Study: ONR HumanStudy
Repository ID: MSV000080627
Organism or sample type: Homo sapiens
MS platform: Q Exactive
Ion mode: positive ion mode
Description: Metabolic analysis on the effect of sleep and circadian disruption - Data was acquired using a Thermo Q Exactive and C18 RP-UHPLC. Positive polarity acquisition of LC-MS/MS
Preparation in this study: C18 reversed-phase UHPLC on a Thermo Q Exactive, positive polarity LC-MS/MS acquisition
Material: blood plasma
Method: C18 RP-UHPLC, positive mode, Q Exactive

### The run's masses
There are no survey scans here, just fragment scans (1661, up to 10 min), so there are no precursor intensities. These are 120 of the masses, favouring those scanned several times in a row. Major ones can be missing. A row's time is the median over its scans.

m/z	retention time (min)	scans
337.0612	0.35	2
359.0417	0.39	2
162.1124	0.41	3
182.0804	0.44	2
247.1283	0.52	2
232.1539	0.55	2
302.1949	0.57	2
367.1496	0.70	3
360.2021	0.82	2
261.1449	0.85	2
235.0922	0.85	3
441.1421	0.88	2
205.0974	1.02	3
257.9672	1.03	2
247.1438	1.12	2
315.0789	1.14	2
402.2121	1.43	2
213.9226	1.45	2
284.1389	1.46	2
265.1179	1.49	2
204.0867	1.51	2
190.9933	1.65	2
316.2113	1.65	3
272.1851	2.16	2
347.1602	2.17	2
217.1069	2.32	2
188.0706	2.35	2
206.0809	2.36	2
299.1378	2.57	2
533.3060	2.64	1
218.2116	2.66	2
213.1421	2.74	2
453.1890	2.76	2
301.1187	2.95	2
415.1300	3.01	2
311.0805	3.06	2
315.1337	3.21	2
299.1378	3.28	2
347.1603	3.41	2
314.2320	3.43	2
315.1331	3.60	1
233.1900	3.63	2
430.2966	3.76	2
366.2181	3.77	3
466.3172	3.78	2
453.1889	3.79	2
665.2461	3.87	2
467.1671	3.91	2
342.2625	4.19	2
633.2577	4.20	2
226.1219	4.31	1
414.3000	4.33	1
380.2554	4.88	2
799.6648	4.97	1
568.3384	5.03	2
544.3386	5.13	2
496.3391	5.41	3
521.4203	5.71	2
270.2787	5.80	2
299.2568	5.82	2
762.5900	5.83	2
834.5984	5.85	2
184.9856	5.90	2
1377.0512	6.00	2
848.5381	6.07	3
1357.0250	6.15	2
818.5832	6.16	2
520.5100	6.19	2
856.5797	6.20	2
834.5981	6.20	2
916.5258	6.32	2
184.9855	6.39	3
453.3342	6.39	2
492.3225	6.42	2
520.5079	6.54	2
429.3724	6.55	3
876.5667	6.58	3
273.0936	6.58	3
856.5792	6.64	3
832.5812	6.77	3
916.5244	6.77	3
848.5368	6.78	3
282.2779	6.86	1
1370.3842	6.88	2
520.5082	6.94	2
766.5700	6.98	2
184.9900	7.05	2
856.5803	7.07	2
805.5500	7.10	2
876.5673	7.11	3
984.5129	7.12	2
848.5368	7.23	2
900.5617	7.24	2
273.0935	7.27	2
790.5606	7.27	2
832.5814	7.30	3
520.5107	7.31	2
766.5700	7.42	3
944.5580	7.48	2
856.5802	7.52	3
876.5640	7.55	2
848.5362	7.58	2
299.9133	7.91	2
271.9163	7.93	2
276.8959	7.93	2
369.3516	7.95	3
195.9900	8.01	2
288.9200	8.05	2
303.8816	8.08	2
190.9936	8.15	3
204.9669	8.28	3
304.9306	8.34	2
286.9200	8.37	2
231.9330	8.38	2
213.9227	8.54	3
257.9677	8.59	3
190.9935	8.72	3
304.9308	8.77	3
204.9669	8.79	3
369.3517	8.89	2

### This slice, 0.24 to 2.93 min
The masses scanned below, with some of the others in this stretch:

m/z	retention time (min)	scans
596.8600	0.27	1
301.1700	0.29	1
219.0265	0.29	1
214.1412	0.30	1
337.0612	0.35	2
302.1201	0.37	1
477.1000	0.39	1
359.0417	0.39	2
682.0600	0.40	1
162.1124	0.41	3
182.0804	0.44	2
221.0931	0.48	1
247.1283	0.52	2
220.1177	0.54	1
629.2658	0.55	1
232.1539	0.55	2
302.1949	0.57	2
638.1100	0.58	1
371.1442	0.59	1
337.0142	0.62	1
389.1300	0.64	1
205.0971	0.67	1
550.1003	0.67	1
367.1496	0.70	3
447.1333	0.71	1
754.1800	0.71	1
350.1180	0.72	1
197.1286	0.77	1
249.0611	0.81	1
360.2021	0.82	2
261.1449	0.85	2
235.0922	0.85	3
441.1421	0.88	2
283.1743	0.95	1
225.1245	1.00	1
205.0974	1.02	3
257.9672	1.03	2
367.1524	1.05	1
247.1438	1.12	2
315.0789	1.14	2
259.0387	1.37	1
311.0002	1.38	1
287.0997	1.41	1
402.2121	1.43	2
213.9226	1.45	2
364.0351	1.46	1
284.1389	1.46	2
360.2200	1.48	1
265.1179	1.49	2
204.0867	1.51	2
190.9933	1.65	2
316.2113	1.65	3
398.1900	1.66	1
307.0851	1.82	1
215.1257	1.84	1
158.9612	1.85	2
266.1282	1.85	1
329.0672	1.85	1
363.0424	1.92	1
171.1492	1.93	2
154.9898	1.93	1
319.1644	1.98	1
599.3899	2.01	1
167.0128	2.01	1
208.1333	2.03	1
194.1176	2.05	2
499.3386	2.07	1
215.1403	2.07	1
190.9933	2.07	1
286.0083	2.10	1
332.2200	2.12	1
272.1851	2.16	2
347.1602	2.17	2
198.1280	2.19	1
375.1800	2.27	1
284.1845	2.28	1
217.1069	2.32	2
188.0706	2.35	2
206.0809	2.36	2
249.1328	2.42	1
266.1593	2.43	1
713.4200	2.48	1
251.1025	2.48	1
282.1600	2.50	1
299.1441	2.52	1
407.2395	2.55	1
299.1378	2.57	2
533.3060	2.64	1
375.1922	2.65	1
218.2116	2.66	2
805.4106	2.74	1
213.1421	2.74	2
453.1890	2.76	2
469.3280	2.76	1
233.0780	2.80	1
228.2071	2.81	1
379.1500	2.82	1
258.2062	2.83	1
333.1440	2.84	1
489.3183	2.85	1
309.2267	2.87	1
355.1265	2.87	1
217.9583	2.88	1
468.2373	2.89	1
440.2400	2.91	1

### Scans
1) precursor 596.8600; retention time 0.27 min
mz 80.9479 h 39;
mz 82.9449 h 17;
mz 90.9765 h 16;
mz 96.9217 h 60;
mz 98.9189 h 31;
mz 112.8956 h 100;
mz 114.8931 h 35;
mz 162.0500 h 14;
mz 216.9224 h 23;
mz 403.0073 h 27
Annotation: Reads as inorganic or metal-containing ion. (p = 0.80)

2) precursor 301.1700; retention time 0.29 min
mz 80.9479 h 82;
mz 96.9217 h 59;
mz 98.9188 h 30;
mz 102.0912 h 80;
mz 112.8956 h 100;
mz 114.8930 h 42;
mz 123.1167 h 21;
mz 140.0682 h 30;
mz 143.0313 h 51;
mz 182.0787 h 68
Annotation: Low-mass fragments fit 123.1167 C9H15+.

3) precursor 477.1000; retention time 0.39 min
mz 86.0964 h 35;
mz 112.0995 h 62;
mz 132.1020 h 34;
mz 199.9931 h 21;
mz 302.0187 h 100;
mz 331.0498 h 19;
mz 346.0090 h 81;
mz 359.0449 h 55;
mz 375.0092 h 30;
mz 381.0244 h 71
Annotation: Low-mass fragments fit 86.0964 C5H12N+. Often a marker: 86.0964 (leucine or isoleucine immonium); isomers are possible.

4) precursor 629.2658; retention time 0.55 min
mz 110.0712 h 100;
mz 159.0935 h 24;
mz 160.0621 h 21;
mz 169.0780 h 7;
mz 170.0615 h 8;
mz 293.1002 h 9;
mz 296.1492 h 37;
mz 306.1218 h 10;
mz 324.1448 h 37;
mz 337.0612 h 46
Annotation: Tentative composition C27H37N10O6S+. (p = 0.60).
Peak formulas, by exact mass: 110.0712 C5H8N3+ | 160.0621 C7H6N5+

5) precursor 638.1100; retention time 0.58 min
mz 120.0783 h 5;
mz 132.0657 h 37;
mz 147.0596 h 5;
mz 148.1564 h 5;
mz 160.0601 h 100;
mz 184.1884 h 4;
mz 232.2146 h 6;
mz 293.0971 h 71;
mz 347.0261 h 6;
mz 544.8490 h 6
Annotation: Low-mass fragments fit 148.1564 C5H18N5+, 132.0657 C5H10NO3+.

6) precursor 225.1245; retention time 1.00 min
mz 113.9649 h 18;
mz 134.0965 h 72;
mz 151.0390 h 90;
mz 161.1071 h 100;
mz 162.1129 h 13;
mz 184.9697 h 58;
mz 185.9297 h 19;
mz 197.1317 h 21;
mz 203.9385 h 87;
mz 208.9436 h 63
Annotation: The ion is C11H17N2O3+. A better scan would help confirm this.

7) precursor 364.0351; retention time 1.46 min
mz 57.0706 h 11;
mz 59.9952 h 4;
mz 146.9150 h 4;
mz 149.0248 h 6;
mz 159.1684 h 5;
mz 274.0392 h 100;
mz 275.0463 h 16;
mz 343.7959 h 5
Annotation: Low-mass fragments fit 57.0706 C4H9+.

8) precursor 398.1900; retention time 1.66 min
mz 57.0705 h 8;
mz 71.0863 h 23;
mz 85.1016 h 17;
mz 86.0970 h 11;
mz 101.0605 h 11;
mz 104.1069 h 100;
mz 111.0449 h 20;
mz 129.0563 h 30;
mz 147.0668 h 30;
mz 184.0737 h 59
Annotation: Low-mass fragments fit 111.0449 C6H7O2+, 104.1069 C5H14NO+, 101.0605 C5H9O2+, 86.0970 C5H12N+, 85.1016 C6H13+, 71.0863 C5H11+, 57.0705 C4H9+. Often a marker: 104.1069 (choline); isomers are possible.

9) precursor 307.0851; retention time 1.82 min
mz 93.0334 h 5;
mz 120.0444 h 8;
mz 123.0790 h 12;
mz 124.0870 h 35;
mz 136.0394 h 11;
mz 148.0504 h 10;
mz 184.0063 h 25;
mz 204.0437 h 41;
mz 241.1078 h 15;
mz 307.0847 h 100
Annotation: [M+H]+ of C13H14N4O3S, probably Cc1cc(C)nc(NS(=O)(=O)c2ccc(NC=O)cc2)n1. (p = 0.73).
Peak formulas, by exact mass: 93.0334 C6H5O+ | 120.0444 C7H6NO+ | 123.0790 C6H9N3+• | 124.0870 C6H10N3+ | 136.0394 C7H6NO2+ | 148.0504 C7H6N3O+ | 184.0063 C7H6NO3S+ | 204.0437 C6H10N3O3S+ | 241.1078 C13H13N4O+ | 307.0847 precursor
Chance of each structure for C13H14N4O3S [M+H]+: Cc1cc(C)nc(NS(=O)(=O)c2ccc(NC=O)cc2)n1: 73% | something else: 27%

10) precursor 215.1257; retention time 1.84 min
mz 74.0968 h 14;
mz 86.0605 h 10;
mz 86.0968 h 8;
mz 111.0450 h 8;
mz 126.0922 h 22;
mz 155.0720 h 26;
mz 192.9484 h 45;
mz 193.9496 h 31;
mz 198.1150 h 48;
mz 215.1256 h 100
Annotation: Low-mass fragments fit 86.0968 C5H12N+, 74.0968 C4H12N+. Often a marker: 86.0968 (leucine or isoleucine immonium); isomers are possible.

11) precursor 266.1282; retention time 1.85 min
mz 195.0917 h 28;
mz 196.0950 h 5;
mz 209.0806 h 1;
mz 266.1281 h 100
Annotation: Ion C16H16N3O+, likely [M+H]+ of C16H15N3O; structure open. (p = 0.73).
Peak formulas, by exact mass: 195.0917 C13H11N2+ | 266.1281 precursor

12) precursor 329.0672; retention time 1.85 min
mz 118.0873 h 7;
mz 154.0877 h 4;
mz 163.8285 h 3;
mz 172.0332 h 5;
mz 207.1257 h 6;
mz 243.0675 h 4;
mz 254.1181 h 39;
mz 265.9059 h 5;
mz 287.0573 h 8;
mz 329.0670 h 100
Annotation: Appears at about the same time as scan 9, and the two masses fit one molecule, C13H14N4O3S, as [M+H]+ there and [M+Na]+ here. The ion is then C13H14N4NaO3S+.

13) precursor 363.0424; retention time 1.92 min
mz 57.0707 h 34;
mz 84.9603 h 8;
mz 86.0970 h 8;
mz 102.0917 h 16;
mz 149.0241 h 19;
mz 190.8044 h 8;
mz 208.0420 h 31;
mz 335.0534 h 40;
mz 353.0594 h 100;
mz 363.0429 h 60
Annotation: Low-mass fragments fit 86.0970 C5H12N+, 57.0707 C4H9+.

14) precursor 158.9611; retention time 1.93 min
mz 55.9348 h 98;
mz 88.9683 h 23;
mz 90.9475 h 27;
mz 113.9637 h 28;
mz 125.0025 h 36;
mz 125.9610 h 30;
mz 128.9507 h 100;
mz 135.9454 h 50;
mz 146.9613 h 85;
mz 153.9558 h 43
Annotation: Reads as inorganic or metal-containing ion. (p = 0.80)

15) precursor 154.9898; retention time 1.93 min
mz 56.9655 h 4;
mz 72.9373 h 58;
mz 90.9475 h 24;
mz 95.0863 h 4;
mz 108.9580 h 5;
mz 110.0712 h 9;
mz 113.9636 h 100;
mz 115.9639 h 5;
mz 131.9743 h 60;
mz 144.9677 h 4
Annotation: Reads as inorganic or metal-containing ion. (p = 0.80)

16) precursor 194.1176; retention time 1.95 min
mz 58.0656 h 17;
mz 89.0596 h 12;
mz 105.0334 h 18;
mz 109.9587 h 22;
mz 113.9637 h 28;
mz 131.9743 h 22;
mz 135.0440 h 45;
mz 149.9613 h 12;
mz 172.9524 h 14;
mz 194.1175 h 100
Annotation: Ion C11H16NO2+, likely [M+H]+ of C11H15NO2; structure open.

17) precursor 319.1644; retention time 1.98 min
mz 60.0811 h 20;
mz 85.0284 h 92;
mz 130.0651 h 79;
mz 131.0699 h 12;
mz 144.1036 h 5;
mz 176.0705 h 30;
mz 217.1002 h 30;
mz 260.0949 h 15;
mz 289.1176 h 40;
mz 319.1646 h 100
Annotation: [M+H]+ of C17H22N2O4, probably C[N+](C)(C)CC(CC(=O)[O-])OC(=O)Cc1c[nH]c2ccccc12. (p = 0.73).
Peak formulas, by exact mass: 60.0811 C3H10N+ protonated trimethylamine | 85.0284 C4H5O2+ acylcarnitine marker | 130.0651 C9H8N+ indolylmethyl (quinolinium) | 176.0705 C10H10NO2+ | 289.1176 C15H17N2O4+ | 319.1646 precursor
Chance of each structure for C17H22N2O4 [M+H]+: C[N+](C)(C)CC(CC(=O)[O-])OC(=O)Cc1c[nH]c2ccccc12: 73% | something else: 27%

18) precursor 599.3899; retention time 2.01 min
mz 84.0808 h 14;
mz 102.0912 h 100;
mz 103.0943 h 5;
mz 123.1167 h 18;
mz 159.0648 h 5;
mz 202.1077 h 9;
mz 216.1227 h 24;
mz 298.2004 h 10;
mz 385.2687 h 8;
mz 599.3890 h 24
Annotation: Formula candidates: C31H55N2O9+ 0.21. Low-mass fragments fit 123.1167 C9H15+, 84.0808 C5H10N+.

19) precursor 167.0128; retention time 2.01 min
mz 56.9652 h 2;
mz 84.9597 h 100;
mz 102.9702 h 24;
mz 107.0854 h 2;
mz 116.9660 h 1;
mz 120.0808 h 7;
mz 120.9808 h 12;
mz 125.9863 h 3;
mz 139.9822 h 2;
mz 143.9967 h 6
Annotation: Reads as inorganic or metal-containing ion. (p = 0.80)

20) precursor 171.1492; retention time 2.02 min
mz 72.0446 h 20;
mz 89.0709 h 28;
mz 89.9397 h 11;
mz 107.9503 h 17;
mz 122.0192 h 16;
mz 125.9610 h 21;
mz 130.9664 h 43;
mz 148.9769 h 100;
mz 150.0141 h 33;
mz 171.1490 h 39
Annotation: Tentative composition C9H19N2O+. A better scan would help confirm this. Some main peaks are unassigned, so the spectrum may be mixed.

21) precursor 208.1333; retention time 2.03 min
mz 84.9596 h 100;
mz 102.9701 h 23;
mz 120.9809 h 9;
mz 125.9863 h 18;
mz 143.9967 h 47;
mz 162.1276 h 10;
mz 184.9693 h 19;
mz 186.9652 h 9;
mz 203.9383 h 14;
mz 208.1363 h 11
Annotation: Tentative composition C12H18NO2+. Some main peaks are unassigned, so the spectrum may be mixed.

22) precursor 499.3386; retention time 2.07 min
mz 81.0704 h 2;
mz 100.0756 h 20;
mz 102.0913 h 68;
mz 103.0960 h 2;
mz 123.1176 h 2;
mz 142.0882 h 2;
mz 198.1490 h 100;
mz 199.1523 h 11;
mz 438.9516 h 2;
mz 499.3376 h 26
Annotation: Formula candidates: C26H47N2O7+ 0.22.

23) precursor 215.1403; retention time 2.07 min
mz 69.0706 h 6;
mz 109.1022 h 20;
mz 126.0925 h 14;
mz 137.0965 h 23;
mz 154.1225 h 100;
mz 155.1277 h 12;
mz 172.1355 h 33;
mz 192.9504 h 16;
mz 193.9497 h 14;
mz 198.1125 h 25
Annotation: [M+H]+ of C10H18N2O3, probably Dethiobiotin, CC1NC(=O)NC1CCCCCC(=O)O. (p = 0.74).
Peak formulas, by exact mass: 69.0706 C5H9+ | 109.1022 C8H13+ | 137.0965 C9H13O+ | 154.1225 C9H16NO+ | 198.1125 C10H16NO3+
Chance of each structure for C10H18N2O3 [M+H]+: Dethiobiotin, CC1NC(=O)NC1CCCCCC(=O)O: 74% | something else: 26%

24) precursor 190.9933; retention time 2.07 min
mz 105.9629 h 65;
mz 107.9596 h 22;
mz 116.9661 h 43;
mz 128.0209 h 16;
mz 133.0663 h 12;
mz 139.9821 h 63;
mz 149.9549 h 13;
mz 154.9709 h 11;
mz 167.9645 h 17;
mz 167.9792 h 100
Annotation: Reads as inorganic or metal-containing ion. (p = 0.80)

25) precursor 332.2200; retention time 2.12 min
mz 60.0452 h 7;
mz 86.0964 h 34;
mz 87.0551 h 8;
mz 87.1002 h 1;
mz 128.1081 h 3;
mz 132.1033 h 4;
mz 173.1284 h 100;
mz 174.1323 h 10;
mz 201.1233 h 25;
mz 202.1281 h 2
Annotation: Ion C15H30N3O5+, likely [M+H]+ of C15H29N3O5; structure open. (p = 1.00).
Peak formulas, by exact mass: 60.0452 C2H6NO+ | 86.0964 C5H12N+ | 87.0551 C3H7N2O+ | 173.1284 C8H17N2O2+ | 201.1233 C9H17N2O3+
Chance of each structure for C15H29N3O5 [M+H]+: Ser-Ile-Ile, CCC(C)C(NC(=O)C(NC(=O)C(N)CO)C(C)CC)C(=O)O: 16% | Ser-Ile-Leu, CCC(C)C(NC(=O)C(N)CO)C(=O)NC(CC(C)C)C(=O)O: 10% | Ser-Leu-Leu, CC(C)CC(NC(=O)C(CC(C)C)NC(=O)C(N)CO)C(=O)O: 4% | Ser-Leu-Ile, CCC(C)C(NC(=O)C(CC(C)C)NC(=O)C(N)CO)C(=O)O: 4% | something else: 66%

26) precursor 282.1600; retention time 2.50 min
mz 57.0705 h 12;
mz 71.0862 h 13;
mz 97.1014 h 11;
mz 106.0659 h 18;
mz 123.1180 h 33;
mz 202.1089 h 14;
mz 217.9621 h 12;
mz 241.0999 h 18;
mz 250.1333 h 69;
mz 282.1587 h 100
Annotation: Tentative composition C17H20N3O+. (p = 0.77).
Peak formulas, by exact mass: 57.0705 C4H9+ | 71.0862 C5H11+ | 97.1014 C7H13+ | 106.0659 C7H8N+ | 202.1089 C12H14N2O+• | 250.1333 C16H16N3+ | 282.1587 precursor

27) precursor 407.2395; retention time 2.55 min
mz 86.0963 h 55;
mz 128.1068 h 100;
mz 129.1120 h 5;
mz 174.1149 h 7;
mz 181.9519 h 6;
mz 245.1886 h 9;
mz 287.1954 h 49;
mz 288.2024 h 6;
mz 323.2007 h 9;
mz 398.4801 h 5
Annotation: Formula candidates: C18H35N2O8+ 0.13. Low-mass fragments fit 86.0963 C5H12N+. Often a marker: 86.0963 (leucine or isoleucine immonium); isomers are possible.

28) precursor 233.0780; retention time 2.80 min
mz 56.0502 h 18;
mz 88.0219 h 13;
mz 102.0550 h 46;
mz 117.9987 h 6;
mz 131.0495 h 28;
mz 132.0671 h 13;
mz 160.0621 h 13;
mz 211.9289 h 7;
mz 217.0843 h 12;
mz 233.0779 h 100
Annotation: The ion is C11H14NaO4+. Another ion of the same compound would help confirm this.

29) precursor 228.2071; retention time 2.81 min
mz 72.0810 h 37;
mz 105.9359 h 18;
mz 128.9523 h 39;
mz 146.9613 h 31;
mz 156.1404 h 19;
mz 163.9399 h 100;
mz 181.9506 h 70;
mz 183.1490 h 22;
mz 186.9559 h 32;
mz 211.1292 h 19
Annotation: Tentative composition C12H26N3O+. A better scan would help confirm this. Some main peaks are unassigned, so the spectrum may be mixed.

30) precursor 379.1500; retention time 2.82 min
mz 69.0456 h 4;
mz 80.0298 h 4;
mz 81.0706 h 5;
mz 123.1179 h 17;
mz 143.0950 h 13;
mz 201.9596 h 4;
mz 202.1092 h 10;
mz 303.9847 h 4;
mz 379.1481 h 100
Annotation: Low-mass fragments fit 123.1179 C9H15+, 81.0706 C6H9+, 69.0456 C3H5N2+.

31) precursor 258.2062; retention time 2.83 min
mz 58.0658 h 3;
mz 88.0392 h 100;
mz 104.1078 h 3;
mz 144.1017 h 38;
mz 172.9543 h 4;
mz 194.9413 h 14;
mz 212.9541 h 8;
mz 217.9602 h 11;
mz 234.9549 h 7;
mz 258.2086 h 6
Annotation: Ion C14H28NO3+, likely [M+H]+ of C14H27NO3; structure open. (p = 0.72). Likely class: Carboxylic acids and derivatives. A better scan would help confirm this.
Peak formulas, by exact mass: 88.0392 C3H6NO2+ | 144.1017 C7H14NO2+ | 258.2086 precursor

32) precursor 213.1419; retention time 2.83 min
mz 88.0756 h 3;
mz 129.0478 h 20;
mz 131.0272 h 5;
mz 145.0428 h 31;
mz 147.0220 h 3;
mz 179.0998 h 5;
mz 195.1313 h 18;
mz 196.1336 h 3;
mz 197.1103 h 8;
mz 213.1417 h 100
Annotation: Losses from the precursor: H2O to 195.1313.

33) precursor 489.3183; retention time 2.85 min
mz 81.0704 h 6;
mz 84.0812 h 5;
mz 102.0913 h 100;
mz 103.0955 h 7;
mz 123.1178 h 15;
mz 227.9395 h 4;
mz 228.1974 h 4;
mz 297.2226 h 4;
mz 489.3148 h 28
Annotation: Formula candidates: C24H45N2O8+ 0.10. Low-mass fragments fit 123.1178 C9H15+, 84.0812 C5H10N+, 81.0704 C6H9+.

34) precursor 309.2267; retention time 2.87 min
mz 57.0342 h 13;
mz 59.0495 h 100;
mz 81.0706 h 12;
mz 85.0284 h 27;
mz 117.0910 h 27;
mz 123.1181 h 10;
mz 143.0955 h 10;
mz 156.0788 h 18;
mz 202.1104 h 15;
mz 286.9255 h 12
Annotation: Tentatively PPG (5), CC(O)COC(C)COC(C)COC(C)COC(C)CO (C15H32O6, [M+H]+). (p = 0.58). Likely class: Organooxygen compounds.
Peak formulas, by exact mass: 57.0342 C3H5O+ | 59.0495 C3H7O+ | 81.0706 C6H9+ | 85.0284 C4H5O2+ | 117.0910 C6H13O2+
Chance of each structure for C15H32O6 [M+H]+: PPG (5), CC(O)COC(C)COC(C)COC(C)COC(C)CO: 58% | CC(O)COCC(C)OC(C)COCC(C)OC(C)CO: 3% | something else: 39%

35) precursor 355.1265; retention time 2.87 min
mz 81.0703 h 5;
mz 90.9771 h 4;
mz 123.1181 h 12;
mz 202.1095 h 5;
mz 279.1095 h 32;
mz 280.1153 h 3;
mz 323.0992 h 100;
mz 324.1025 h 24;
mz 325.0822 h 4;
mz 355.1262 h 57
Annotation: Ion C17H20N2NaO5+, likely [M+Na]+ of C17H20N2O5; structure open. (p = 0.72).
Peak formulas, by exact mass: 81.0703 C6H9+ | 279.1095 C15H16N2NaO2+ | 323.0992 C16H16N2NaO4+ | 355.1262 precursor

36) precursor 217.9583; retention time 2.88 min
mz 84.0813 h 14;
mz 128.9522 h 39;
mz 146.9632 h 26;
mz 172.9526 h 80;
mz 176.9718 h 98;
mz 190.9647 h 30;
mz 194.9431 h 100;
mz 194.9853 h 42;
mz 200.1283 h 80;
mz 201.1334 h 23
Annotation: Reads as inorganic or metal-containing ion. (p = 0.80)

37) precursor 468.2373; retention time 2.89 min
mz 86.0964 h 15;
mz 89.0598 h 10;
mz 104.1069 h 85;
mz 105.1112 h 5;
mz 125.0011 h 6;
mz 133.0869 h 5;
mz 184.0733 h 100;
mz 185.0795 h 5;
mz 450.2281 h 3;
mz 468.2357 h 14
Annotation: Tentatively the lipid LPC 12:2;O2 (C20H38NO9P, [M+H]+). (p = 0.74).
Peak formulas, by exact mass: 86.0964 C5H12N+ | 89.0598 C4H9O2+ | 104.1069 C5H14NO+ | 133.0869 C6H13O3+ | 184.0733 C5H15NO4P+ | 468.2357 precursor

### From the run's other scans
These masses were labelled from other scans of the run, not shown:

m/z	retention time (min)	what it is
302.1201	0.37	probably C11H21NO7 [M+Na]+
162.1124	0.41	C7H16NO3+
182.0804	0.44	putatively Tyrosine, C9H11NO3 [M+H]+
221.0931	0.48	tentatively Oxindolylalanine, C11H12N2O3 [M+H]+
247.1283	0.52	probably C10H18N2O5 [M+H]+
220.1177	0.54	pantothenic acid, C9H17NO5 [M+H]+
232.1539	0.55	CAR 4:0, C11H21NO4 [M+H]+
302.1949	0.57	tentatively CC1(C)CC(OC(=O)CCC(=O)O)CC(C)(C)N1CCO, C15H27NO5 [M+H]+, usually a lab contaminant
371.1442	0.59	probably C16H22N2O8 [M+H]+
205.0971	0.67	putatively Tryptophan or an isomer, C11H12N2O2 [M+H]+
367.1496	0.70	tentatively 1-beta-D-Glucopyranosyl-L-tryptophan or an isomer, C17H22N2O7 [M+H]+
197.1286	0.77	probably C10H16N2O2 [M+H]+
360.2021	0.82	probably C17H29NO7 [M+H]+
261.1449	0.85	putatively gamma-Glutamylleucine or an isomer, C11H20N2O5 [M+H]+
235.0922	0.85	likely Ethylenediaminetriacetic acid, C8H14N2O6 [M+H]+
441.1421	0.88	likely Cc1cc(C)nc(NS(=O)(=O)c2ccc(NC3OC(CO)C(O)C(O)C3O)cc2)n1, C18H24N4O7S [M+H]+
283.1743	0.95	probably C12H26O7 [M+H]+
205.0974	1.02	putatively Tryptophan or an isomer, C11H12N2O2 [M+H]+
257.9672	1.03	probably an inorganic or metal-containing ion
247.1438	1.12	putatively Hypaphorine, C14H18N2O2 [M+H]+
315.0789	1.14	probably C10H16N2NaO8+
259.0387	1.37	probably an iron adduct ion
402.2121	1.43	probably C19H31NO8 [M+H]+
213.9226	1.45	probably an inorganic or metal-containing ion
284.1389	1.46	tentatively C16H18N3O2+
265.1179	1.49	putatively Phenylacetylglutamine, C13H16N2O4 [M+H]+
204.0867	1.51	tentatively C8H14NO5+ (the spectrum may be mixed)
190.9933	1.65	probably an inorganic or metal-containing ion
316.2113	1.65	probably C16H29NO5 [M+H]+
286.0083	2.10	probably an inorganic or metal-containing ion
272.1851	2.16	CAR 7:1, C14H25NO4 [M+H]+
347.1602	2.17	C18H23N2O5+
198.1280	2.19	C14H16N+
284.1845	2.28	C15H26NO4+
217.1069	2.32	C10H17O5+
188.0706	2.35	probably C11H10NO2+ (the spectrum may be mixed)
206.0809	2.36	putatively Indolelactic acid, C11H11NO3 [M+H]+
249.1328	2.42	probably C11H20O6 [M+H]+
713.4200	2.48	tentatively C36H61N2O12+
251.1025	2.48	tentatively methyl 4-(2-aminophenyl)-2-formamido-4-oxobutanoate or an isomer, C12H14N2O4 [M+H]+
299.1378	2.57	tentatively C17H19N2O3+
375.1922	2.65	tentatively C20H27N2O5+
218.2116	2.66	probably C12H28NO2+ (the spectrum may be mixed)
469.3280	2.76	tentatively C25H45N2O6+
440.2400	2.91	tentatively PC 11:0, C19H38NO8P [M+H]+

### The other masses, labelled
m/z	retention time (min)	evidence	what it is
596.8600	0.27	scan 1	probably an inorganic or metal-containing ion
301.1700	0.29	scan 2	no label
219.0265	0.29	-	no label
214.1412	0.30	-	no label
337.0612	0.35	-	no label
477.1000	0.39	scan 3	no label
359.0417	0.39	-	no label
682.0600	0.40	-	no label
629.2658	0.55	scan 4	tentatively C27H37N10O6S+
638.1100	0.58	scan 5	no label
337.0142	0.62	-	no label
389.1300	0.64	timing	probably [M+Na]+ of the molecule that gives 367.1496 (tentatively 1-beta-D-Glucopyranosyl-L-tryptophan or an isomer)
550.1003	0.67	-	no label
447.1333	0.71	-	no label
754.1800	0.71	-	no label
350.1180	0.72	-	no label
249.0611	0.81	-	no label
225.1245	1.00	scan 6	probably C11H17N2O3+
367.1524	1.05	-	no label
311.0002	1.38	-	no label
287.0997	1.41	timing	probably [M+Na]+ of the molecule that gives 265.1179 (putatively Phenylacetylglutamine)
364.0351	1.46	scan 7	no label
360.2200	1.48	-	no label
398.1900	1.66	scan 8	no label
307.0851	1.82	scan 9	likely Cc1cc(C)nc(NS(=O)(=O)c2ccc(NC=O)cc2)n1, C13H14N4O3S [M+H]+
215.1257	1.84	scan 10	no label
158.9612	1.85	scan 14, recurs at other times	probably an inorganic or metal-containing ion (perhaps background, or a peak's tail)
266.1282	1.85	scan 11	probably C16H15N3O [M+H]+
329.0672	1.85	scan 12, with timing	probably [M+Na]+ of the molecule that gives 307.0851 (likely Cc1cc(C)nc(NS(=O)(=O)c2ccc(NC=O)cc2)n1)
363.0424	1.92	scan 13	no label
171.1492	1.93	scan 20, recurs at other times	tentatively C9H19N2O+ (the spectrum may be mixed) (perhaps background, or a peak's tail)
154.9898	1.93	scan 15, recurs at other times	probably an inorganic or metal-containing ion (perhaps background, or a peak's tail)
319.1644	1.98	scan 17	likely C[N+](C)(C)CC(CC(=O)[O-])OC(=O)Cc1c[nH]c2ccccc12, C17H22N2O4 [M+H]+
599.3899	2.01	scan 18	no label
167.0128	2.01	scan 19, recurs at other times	probably an inorganic or metal-containing ion (perhaps background, or a peak's tail)
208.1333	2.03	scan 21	tentatively C12H18NO2+ (the spectrum may be mixed)
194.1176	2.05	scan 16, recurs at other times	probably C11H15NO2 [M+H]+ (perhaps background, or a peak's tail)
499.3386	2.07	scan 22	no label
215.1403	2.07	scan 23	likely Dethiobiotin, C10H18N2O3 [M+H]+
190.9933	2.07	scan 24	probably an inorganic or metal-containing ion
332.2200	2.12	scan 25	probably C15H29N3O5 [M+H]+
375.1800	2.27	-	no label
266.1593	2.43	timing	probably [M+NH4]+ of the molecule that gives 249.1328 (C11H20O6)
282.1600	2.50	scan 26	tentatively C17H20N3O+
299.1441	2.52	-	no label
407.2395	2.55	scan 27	no label
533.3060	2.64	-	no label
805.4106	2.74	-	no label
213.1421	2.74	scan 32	no label
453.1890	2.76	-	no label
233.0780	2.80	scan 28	probably C11H14NaO4+
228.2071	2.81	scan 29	tentatively C12H26N3O+ (the spectrum may be mixed)
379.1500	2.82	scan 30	no label
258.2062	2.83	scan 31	probably C14H27NO3 [M+H]+
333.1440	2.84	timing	probably [M+H]+ of the molecule that gives 355.1265 (C17H20N2O5)
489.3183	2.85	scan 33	no label
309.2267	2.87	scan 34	tentatively PPG (5), C15H32O6 [M+H]+, usually a lab contaminant
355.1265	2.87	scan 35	probably C17H20N2O5 [M+Na]+
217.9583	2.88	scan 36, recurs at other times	probably an inorganic or metal-containing ion (perhaps background, or a peak's tail)
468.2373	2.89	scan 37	tentatively LPC 12:2;O2, C20H38NO9P [M+H]+

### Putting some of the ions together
- At 0.70 min, 2 masses probably come from one molecule, tentatively 1-beta-D-Glucopyranosyl-L-tryptophan or an isomer (C17H22N2O7): 367.1496 [M+H]+ and 389.1300 [M+Na]+.
- At 1.49 min, 2 masses probably come from one molecule, putatively Phenylacetylglutamine (C13H16N2O4): 265.1179 [M+H]+ and 287.0997 [M+Na]+.
- At 1.82 min, 2 masses probably come from one molecule, likely Cc1cc(C)nc(NS(=O)(=O)c2ccc(NC=O)cc2)n1 (C13H14N4O3S): 307.0851 [M+H]+ and 329.0672 [M+Na]+.
- At 2.42 min, 2 masses probably come from one molecule, C11H20O6: 249.1328 [M+H]+ and 266.1593 [M+NH4]+.
- At 2.87 min, 2 masses probably come from one molecule, C17H20N2O5: 355.1265 [M+Na]+ and 333.1440 [M+H]+.